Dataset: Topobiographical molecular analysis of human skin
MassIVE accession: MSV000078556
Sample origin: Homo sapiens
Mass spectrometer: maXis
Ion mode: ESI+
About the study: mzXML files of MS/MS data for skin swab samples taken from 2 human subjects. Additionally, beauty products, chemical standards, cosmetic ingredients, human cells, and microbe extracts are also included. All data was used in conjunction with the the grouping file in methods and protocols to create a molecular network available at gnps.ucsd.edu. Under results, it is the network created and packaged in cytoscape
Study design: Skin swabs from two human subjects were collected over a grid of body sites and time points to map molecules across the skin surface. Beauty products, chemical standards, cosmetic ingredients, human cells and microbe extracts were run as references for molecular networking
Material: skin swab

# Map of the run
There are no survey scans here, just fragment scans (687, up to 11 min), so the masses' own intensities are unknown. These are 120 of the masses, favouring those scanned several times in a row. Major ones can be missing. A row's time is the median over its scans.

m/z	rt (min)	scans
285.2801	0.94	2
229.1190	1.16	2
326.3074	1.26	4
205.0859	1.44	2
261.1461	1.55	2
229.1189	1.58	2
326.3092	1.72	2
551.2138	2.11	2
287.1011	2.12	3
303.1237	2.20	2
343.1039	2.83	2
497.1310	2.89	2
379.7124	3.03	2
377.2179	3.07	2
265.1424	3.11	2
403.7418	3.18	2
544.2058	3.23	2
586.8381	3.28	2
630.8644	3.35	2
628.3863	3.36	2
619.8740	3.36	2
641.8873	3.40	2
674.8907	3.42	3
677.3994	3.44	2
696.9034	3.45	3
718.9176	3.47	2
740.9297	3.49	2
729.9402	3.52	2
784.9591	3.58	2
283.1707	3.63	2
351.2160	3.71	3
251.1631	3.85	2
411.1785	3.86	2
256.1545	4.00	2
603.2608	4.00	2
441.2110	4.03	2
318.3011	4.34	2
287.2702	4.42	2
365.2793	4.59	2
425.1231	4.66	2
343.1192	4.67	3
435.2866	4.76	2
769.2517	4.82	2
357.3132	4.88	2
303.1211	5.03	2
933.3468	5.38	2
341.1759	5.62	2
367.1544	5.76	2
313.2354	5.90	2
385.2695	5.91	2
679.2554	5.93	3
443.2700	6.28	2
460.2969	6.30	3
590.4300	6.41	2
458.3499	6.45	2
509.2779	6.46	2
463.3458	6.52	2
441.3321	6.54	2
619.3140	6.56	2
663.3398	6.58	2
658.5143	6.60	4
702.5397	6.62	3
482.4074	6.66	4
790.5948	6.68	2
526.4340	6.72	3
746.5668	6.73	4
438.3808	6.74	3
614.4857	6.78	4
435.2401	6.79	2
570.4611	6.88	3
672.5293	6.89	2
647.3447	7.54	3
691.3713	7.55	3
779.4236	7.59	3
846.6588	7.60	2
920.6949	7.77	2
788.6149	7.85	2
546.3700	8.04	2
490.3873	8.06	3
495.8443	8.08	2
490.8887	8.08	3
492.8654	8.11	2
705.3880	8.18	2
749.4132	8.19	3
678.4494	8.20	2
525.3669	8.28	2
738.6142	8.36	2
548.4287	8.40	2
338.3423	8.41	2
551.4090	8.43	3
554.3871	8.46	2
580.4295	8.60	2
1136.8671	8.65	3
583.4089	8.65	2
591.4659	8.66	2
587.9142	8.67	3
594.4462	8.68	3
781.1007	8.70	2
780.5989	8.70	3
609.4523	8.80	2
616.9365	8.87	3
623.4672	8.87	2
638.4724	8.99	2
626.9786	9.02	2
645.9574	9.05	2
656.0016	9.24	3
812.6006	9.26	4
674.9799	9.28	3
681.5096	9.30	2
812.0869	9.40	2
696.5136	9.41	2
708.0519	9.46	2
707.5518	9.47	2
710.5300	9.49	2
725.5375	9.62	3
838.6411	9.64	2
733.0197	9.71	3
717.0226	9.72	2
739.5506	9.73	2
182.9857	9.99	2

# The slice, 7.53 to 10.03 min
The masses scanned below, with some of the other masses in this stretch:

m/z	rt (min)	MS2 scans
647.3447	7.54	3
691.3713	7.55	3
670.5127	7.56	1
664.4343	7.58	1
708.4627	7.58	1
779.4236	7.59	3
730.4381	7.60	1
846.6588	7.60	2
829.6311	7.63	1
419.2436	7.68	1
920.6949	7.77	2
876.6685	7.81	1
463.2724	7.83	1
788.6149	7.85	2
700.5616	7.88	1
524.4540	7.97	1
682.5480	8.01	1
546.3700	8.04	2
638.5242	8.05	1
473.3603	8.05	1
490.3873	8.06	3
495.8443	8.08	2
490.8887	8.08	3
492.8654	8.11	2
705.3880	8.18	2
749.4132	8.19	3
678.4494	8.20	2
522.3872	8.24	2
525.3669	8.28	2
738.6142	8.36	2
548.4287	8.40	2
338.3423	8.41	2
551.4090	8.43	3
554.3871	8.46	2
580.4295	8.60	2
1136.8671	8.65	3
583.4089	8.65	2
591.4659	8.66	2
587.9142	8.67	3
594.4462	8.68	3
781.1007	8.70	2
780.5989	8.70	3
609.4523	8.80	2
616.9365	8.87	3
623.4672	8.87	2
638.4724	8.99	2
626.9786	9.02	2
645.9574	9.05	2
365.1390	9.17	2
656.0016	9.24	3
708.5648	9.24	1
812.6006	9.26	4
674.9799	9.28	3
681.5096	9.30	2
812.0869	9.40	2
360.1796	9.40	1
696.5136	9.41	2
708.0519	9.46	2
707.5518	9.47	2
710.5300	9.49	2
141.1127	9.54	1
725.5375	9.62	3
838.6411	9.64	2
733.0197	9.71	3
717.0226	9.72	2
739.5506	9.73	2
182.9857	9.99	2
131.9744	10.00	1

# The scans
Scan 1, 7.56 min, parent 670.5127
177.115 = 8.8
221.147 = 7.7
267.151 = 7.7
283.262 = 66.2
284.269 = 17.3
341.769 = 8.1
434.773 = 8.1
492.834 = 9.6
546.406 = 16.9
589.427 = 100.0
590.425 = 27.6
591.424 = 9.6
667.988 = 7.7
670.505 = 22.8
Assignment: The ion is C34H72NO11+. Confidence 0.92. Likely class: Fatty Acyls. This scan alone may not settle the call.
Assigned peaks:
283.262 C18H35O2+
589.427 C32H61O9+
590.425 C31H60NO9+
670.505 C34H72NO11+ (precursor)

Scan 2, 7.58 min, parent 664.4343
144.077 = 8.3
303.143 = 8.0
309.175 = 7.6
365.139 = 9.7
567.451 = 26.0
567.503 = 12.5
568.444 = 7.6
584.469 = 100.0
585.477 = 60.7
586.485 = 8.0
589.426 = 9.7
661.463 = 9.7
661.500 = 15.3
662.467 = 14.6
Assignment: Best ion formula, uncertain: C30H66NO12S+.

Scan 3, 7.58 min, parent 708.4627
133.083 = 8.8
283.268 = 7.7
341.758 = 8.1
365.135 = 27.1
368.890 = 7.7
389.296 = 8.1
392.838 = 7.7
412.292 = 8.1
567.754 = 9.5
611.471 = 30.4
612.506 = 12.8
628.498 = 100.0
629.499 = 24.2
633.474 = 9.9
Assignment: Best ion formula, uncertain: C34H71KNO11+. This ion alone may not settle the call.

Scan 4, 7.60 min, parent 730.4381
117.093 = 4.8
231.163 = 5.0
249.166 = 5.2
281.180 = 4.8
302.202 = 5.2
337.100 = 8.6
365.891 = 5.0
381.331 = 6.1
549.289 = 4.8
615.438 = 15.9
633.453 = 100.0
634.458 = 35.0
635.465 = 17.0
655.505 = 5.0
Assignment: Best ion formula, uncertain: C32H69NNaO13S+. This ion alone may not settle the call. Confidence 0.65.
Assigned peaks:
549.289 C23H49O12S+
633.453 C32H66NaO10+ (loss of H3NO3S)

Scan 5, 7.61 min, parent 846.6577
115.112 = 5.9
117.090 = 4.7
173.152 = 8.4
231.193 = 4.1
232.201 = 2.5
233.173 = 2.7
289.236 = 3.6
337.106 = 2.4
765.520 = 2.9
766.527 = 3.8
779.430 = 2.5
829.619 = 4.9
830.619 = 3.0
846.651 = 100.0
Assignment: Best ion formula, uncertain: C43H92NO14+. This scan alone may not settle the call. Confidence 0.59.
Assigned peaks:
115.112 C7H15O+
117.090 C6H13O2+
173.152 C10H21O2+
231.193 C13H27O3+
233.173 C12H25O4+
289.236 C16H33O4+
829.619 C43H89O14+ (loss of NH3)
830.619 C42H88NO14+ (loss of CH4)
846.651 C43H92NO14+ (precursor)

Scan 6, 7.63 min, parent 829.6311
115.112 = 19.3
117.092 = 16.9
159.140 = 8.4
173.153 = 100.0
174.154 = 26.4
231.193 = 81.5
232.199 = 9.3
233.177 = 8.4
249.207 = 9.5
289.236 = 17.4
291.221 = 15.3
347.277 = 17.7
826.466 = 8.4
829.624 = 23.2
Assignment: Likely formula C43H88O14 ([M+H]+, ion C43H89O14+). Confidence 0.89.
Assigned peaks:
115.112 C7H15O+
117.092 C6H13O2+
173.153 C10H21O2+
231.193 C13H27O3+
249.207 C13H29O4+
289.236 C16H33O4+
347.277 C19H39O5+
829.624 C43H89O14+ (precursor)
Candidates for C43H88O14 [M+H]+, with the chance of each:
CCCCOC(C)COC(C)COC(C)COC(C)COC(C)COC(C)COC(C)COC(C)COC(C)COC(C)COC(C)COC(C)COC(C)CO: 18%
CCCCOCC(C)OCC(C)OCC(C)OCC(C)OCC(C)OCC(C)OCC(C)OCC(C)OCC(C)OCC(C)OCC(C)OCC(C)OCC(C)O (in silico): 8%
CCCCOCCCOCCCOCCCOCCCOCCCOCCCOCCCOCCCOCCCOCCCOCCCOCCCOCCCO: 5%
something else: 69%

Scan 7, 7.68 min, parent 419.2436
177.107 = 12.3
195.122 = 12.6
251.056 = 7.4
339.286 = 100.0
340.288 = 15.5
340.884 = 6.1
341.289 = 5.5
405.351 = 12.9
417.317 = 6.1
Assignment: Likely formula C19H40O6S ([M+Na]+, ion C19H40NaO6S+). This ion alone may not settle the call. Confidence 0.75.
Assigned peaks:
195.122 C8H19O5+
251.056 C7H16NaO6S+
339.286 C19H40NaO3+ (loss of SO3)

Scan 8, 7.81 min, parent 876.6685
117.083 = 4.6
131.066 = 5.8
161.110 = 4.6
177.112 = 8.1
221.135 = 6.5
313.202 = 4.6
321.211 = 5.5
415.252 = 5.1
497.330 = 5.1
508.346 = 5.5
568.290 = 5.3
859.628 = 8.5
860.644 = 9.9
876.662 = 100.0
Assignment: Best ion formula, uncertain: C44H94NO15+. This scan alone may not settle the call. Confidence 0.84.
Assigned peaks:
177.112 C8H17O4+
221.135 C10H21O5+
415.252 C18H39O10+
859.628 C44H91O15+ (loss of NH3)
876.662 C44H94NO15+ (precursor)

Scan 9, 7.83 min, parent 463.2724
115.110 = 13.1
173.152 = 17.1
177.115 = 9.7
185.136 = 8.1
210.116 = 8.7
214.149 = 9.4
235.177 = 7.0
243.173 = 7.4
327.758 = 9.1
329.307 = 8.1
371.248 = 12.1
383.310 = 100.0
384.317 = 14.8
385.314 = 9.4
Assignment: Tentatively 2-[2-(2-pentadecoxyethoxy)ethoxy]ethyl hydrogen sulfate, CCCCCCCCCCCCCCCOCCOCCOCCOS(=O)(=O)O or a related isomer (C21H44O7S, [M+Na]+). This scan alone may not settle the call. Confidence 0.63.
Assigned peaks:
115.110 C7H15O+
173.152 C10H21O2+
185.136 C11H21S+
383.310 C21H44NaO4+ (loss of SO3)

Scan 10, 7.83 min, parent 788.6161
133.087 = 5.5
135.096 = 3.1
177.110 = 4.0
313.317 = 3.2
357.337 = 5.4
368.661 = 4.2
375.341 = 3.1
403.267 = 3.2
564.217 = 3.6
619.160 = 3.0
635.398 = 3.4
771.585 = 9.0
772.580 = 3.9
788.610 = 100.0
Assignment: Best ion formula, uncertain: C40H86NO13+. This scan alone may not settle the call. Confidence 0.70.
Assigned peaks:
177.110 C8H17O4+
357.337 C22H45O3+
375.341 C22H47O4+
403.267 C21H39O7+
771.585 C40H83O13+ (loss of NH3)
772.580 C39H82NO13+ (loss of CH4)
788.610 C40H86NO13+ (precursor)

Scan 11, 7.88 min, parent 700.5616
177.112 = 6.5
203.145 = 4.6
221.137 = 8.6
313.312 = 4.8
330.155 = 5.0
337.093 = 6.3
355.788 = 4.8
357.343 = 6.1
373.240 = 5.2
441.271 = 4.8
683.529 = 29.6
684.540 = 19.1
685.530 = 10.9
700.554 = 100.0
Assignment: Best ion formula, uncertain: C36H78NO11+. This scan alone may not settle the call.

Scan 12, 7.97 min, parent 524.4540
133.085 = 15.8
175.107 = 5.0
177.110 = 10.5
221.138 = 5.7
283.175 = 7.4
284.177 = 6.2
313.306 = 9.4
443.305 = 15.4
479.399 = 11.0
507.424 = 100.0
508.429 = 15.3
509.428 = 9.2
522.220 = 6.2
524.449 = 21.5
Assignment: Likely formula C28H58O7 ([M+NH4]+, ion C28H62NO7+). Confidence 0.89. Likely class: Organooxygen compounds. This scan alone may not settle the call.
Assigned peaks:
283.175 C12H27O7+
507.424 C28H59O7+ (loss of NH3)
524.449 C28H62NO7+ (precursor)
Candidates for C28H58O7 [M+NH4]+, with the chance of each:
CCCCCCCCCCCCCCCCOCCOCCOCCOCCOCCOCCO: 42%
something else: 58%

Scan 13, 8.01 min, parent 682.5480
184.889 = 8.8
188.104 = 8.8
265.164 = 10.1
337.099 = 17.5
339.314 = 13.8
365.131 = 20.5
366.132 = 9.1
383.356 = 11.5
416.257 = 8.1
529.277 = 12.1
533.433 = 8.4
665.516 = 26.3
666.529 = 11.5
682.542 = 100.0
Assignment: Best ion formula, uncertain: C36H76NO10+. This ion alone may not settle the call.

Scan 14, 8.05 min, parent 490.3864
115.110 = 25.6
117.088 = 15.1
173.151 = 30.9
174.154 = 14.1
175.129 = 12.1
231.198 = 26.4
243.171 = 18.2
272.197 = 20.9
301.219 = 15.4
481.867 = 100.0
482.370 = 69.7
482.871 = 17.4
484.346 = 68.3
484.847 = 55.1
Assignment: Best ion formula, uncertain: C30H52NO4+. This scan alone may not settle the call. Much of the strong signal is not assigned to this ion.

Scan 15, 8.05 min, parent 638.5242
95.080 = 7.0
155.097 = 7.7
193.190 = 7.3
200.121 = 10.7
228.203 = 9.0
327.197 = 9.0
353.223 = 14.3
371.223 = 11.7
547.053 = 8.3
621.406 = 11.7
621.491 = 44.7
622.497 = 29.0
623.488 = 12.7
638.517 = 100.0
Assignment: Best ion formula, uncertain: C34H72NO9+. This scan alone may not settle the call.

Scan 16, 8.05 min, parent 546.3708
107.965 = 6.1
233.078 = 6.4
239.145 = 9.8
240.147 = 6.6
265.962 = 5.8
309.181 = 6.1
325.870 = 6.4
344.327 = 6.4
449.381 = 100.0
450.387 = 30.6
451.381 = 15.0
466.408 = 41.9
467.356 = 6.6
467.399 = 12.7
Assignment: Tentatively CCCCCCCCCCCCCCCOCCOCCOCCOCCOCCOS(=O)(=O)O or a related isomer (C25H52O9S, [M+NH4]+).

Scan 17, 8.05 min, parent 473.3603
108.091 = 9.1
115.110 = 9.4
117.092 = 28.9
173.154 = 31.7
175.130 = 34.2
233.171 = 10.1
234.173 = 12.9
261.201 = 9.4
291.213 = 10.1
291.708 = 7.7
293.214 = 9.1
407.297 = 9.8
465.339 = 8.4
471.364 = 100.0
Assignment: Best ion formula, uncertain: C30H49O4+. This scan alone may not settle the call. Much of the strong signal is not assigned to this ion.

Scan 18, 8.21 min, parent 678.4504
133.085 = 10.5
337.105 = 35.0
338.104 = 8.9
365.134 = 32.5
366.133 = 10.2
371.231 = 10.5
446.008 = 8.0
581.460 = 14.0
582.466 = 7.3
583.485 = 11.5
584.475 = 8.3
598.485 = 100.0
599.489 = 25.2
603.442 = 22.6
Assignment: Best ion formula, uncertain: C31H68NO12S+. This ion alone may not settle the call.

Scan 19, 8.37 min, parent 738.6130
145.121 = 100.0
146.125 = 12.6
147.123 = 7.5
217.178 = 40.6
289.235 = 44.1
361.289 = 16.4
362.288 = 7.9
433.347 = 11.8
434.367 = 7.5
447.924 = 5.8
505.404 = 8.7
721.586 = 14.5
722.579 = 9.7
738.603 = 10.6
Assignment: Best ion formula, uncertain: C40H84NO10+. Confidence 0.53.
Assigned peaks:
145.121 C8H17O2+
217.178 C12H25O3+
289.235 C16H33O4+
362.288 C19H40NO5+
433.347 C24H49O6+
505.404 C28H57O7+
721.586 C40H81O10+ (loss of NH3)
722.579 C39H80NO10+ (loss of CH4)
738.603 C40H84NO10+ (precursor)
Candidates for C40H80O10 [M+NH4]+, with the chance of each:
1,6,11,16,21,26,31,36,41,46-decaoxacyclopentacontane, C1CCOCCCCOCCCCOCCCCOCCCCOCCCCOCCCCOCCCCOCCCCOCCCCOC1: 48%
something else: 52%

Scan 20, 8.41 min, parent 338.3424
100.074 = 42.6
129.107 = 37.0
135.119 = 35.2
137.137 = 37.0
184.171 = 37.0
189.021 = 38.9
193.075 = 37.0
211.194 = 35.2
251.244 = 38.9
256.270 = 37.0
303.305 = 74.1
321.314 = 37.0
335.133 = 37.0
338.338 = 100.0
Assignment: Best ion formula, uncertain: C22H44NO+.

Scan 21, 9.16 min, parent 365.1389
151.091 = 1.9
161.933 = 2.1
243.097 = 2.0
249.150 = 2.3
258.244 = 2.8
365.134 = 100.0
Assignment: Best ion formula, uncertain: C20H22NaO5+. This scan alone may not settle the call.

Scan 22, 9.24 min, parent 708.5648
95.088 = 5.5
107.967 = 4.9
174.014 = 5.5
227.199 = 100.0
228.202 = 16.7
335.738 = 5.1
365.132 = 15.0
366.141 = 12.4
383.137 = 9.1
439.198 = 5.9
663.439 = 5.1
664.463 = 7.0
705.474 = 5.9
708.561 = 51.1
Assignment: Best ion formula, uncertain: C38H78NO10+. This scan alone may not settle the call. Confidence 0.72.
Assigned peaks:
227.199 C14H27O2+
708.561 C38H78NO10+ (precursor)
Candidates for C38H74O10 [M+NH4]+, with the chance of each:
CCCCCCCCCCCC(=O)OCCOCCOCCOCCOCCOCCOCCOC(=O)CCCCCCCCCCC: 31%
something else: 69%

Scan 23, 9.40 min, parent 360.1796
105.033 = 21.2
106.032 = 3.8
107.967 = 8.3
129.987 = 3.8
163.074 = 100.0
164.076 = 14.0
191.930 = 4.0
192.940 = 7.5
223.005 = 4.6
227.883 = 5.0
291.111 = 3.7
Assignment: Tentatively Di(propylene glycol) dibenzoate, CC(COCC(C)OC(=O)c1ccccc1)OC(=O)c1ccccc1 or a related isomer (C20H22O5, [M+NH4]+). This scan alone may not settle the call. Confidence 0.58.
Assigned peaks:
105.033 C7H5O+
163.074 C10H11O2+
Candidates for C20H22O5 [M+NH4]+, with the chance of each:
Di(propylene glycol) dibenzoate, CC(COCC(C)OC(=O)c1ccccc1)OC(=O)c1ccccc1: 25%
2-(2-benzoyloxypropoxy)propyl benzoate, CC(COC(=O)c1ccccc1)OCC(C)OC(=O)c1ccccc1: 10%
3-(3-benzoyloxypropoxy)propyl benzoate, O=C(OCCCOCCCOC(=O)c1ccccc1)c1ccccc1: 7%
2-(1-benzoyloxypropan-2-yloxy)propyl benzoate, CC(COC(=O)c1ccccc1)OC(C)COC(=O)c1ccccc1: 6%
something else: 52%

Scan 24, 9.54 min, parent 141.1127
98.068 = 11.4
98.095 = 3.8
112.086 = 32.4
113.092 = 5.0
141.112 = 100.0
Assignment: [M+H]+ of C6H12N4; best candidate, uncertain: Methenamine, C1N2CN3CN1CN(C2)C3. Confidence 0.61.
Assigned peaks:
112.086 C5H10N3+ (loss of CH3N)
141.112 C6H13N4+ (precursor)
Candidates for C6H12N4 [M+H]+, with the chance of each:
Methenamine, C1N2CN3CN1CN(C2)C3: 61%
1,3,5-triazatricyclo[3.3.1.03,7]nonan-7-amine, NC12CN3CN(CN1C3)C2: 7%
1,3,5,7-tetrazatricyclo[5.1.1.13,5]decane, C1N2CN1CN1CN(C1)C2: 4%
something else: 28%

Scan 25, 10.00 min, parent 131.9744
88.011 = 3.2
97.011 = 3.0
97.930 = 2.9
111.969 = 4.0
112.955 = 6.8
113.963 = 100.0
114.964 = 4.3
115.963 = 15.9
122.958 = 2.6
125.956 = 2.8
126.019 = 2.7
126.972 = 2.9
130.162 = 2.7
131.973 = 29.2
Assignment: Likely inorganic or metal-containing ion. Confidence 0.80.

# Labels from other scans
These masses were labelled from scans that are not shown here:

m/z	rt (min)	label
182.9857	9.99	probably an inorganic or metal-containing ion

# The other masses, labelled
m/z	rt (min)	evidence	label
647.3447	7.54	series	probably an ethoxylated polymer, one of a series with steps of C2H4O
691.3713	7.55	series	probably an ethoxylated polymer, one of a series with steps of C2H4O
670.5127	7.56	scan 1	probably C34H72NO11+
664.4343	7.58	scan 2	tentatively C30H66NO12S+
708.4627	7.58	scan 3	tentatively C34H71KNO11+
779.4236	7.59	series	probably an ethoxylated polymer, one of a series with steps of C2H4O
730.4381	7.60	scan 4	tentatively C32H69NNaO13S+
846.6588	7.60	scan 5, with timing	probably [M+NH4]+ of the molecule that gives 829.6311 (C43H88O14)
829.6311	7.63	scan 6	probably C43H88O14 [M+H]+
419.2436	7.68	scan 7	probably C19H40O6S [M+Na]+
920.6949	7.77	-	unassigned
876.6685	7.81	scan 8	tentatively C44H94NO15+
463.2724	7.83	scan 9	tentatively 2-[2-(2-pentadecoxyethoxy)ethoxy]ethyl hydrogen sulfate or an isomer, C21H44O7S [M+Na]+, usually a lab contaminant
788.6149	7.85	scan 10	tentatively C40H86NO13+
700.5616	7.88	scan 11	tentatively C36H78NO11+
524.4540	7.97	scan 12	probably C28H58O7 [M+NH4]+
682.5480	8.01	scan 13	tentatively C36H76NO10+
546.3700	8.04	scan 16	tentatively CCCCCCCCCCCCCCCOCCOCCOCCOCCOCCOS(=O)(=O)O or an isomer, C25H52O9S [M+NH4]+, usually a lab contaminant
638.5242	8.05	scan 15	tentatively C34H72NO9+
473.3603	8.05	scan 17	tentatively C30H49O4+ (the spectrum may be mixed)
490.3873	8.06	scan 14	tentatively C30H52NO4+ (the spectrum may be mixed)
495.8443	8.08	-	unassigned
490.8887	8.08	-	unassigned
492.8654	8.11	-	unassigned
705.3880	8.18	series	probably an ethoxylated polymer, one of a series with steps of C2H4O
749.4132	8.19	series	probably an ethoxylated polymer, one of a series with steps of C2H4O
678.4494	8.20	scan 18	tentatively C31H68NO12S+
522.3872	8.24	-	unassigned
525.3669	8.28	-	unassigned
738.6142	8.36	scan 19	tentatively C40H84NO10+
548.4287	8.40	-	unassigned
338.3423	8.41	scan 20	tentatively C22H44NO+
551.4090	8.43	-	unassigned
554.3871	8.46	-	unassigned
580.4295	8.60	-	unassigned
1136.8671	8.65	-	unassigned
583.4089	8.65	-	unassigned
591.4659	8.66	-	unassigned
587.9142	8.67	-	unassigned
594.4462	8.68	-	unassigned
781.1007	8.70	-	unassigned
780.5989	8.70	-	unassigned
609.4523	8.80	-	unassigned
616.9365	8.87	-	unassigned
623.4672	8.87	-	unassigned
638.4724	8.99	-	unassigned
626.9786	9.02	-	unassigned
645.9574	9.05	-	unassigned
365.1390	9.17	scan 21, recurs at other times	tentatively C20H22NaO5+ (perhaps background, or a peak's tail)
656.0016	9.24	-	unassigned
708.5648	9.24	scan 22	tentatively C38H78NO10+
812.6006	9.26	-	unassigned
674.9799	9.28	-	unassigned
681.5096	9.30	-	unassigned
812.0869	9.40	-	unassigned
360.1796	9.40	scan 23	tentatively Di(propylene glycol) dibenzoate or an isomer, C20H22O5 [M+NH4]+, usually a lab contaminant
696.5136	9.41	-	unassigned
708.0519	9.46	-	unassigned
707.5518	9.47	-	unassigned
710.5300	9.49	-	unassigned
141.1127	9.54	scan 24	tentatively Methenamine, C6H12N4 [M+H]+, usually a lab contaminant
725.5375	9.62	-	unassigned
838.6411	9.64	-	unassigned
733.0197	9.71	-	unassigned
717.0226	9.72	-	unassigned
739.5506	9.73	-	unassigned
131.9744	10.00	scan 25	probably an inorganic or metal-containing ion

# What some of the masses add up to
- At 7.63 min, 2 masses probably come from one molecule, C43H88O14: 829.6311 [M+H]+ and 846.6588 [M+NH4]+.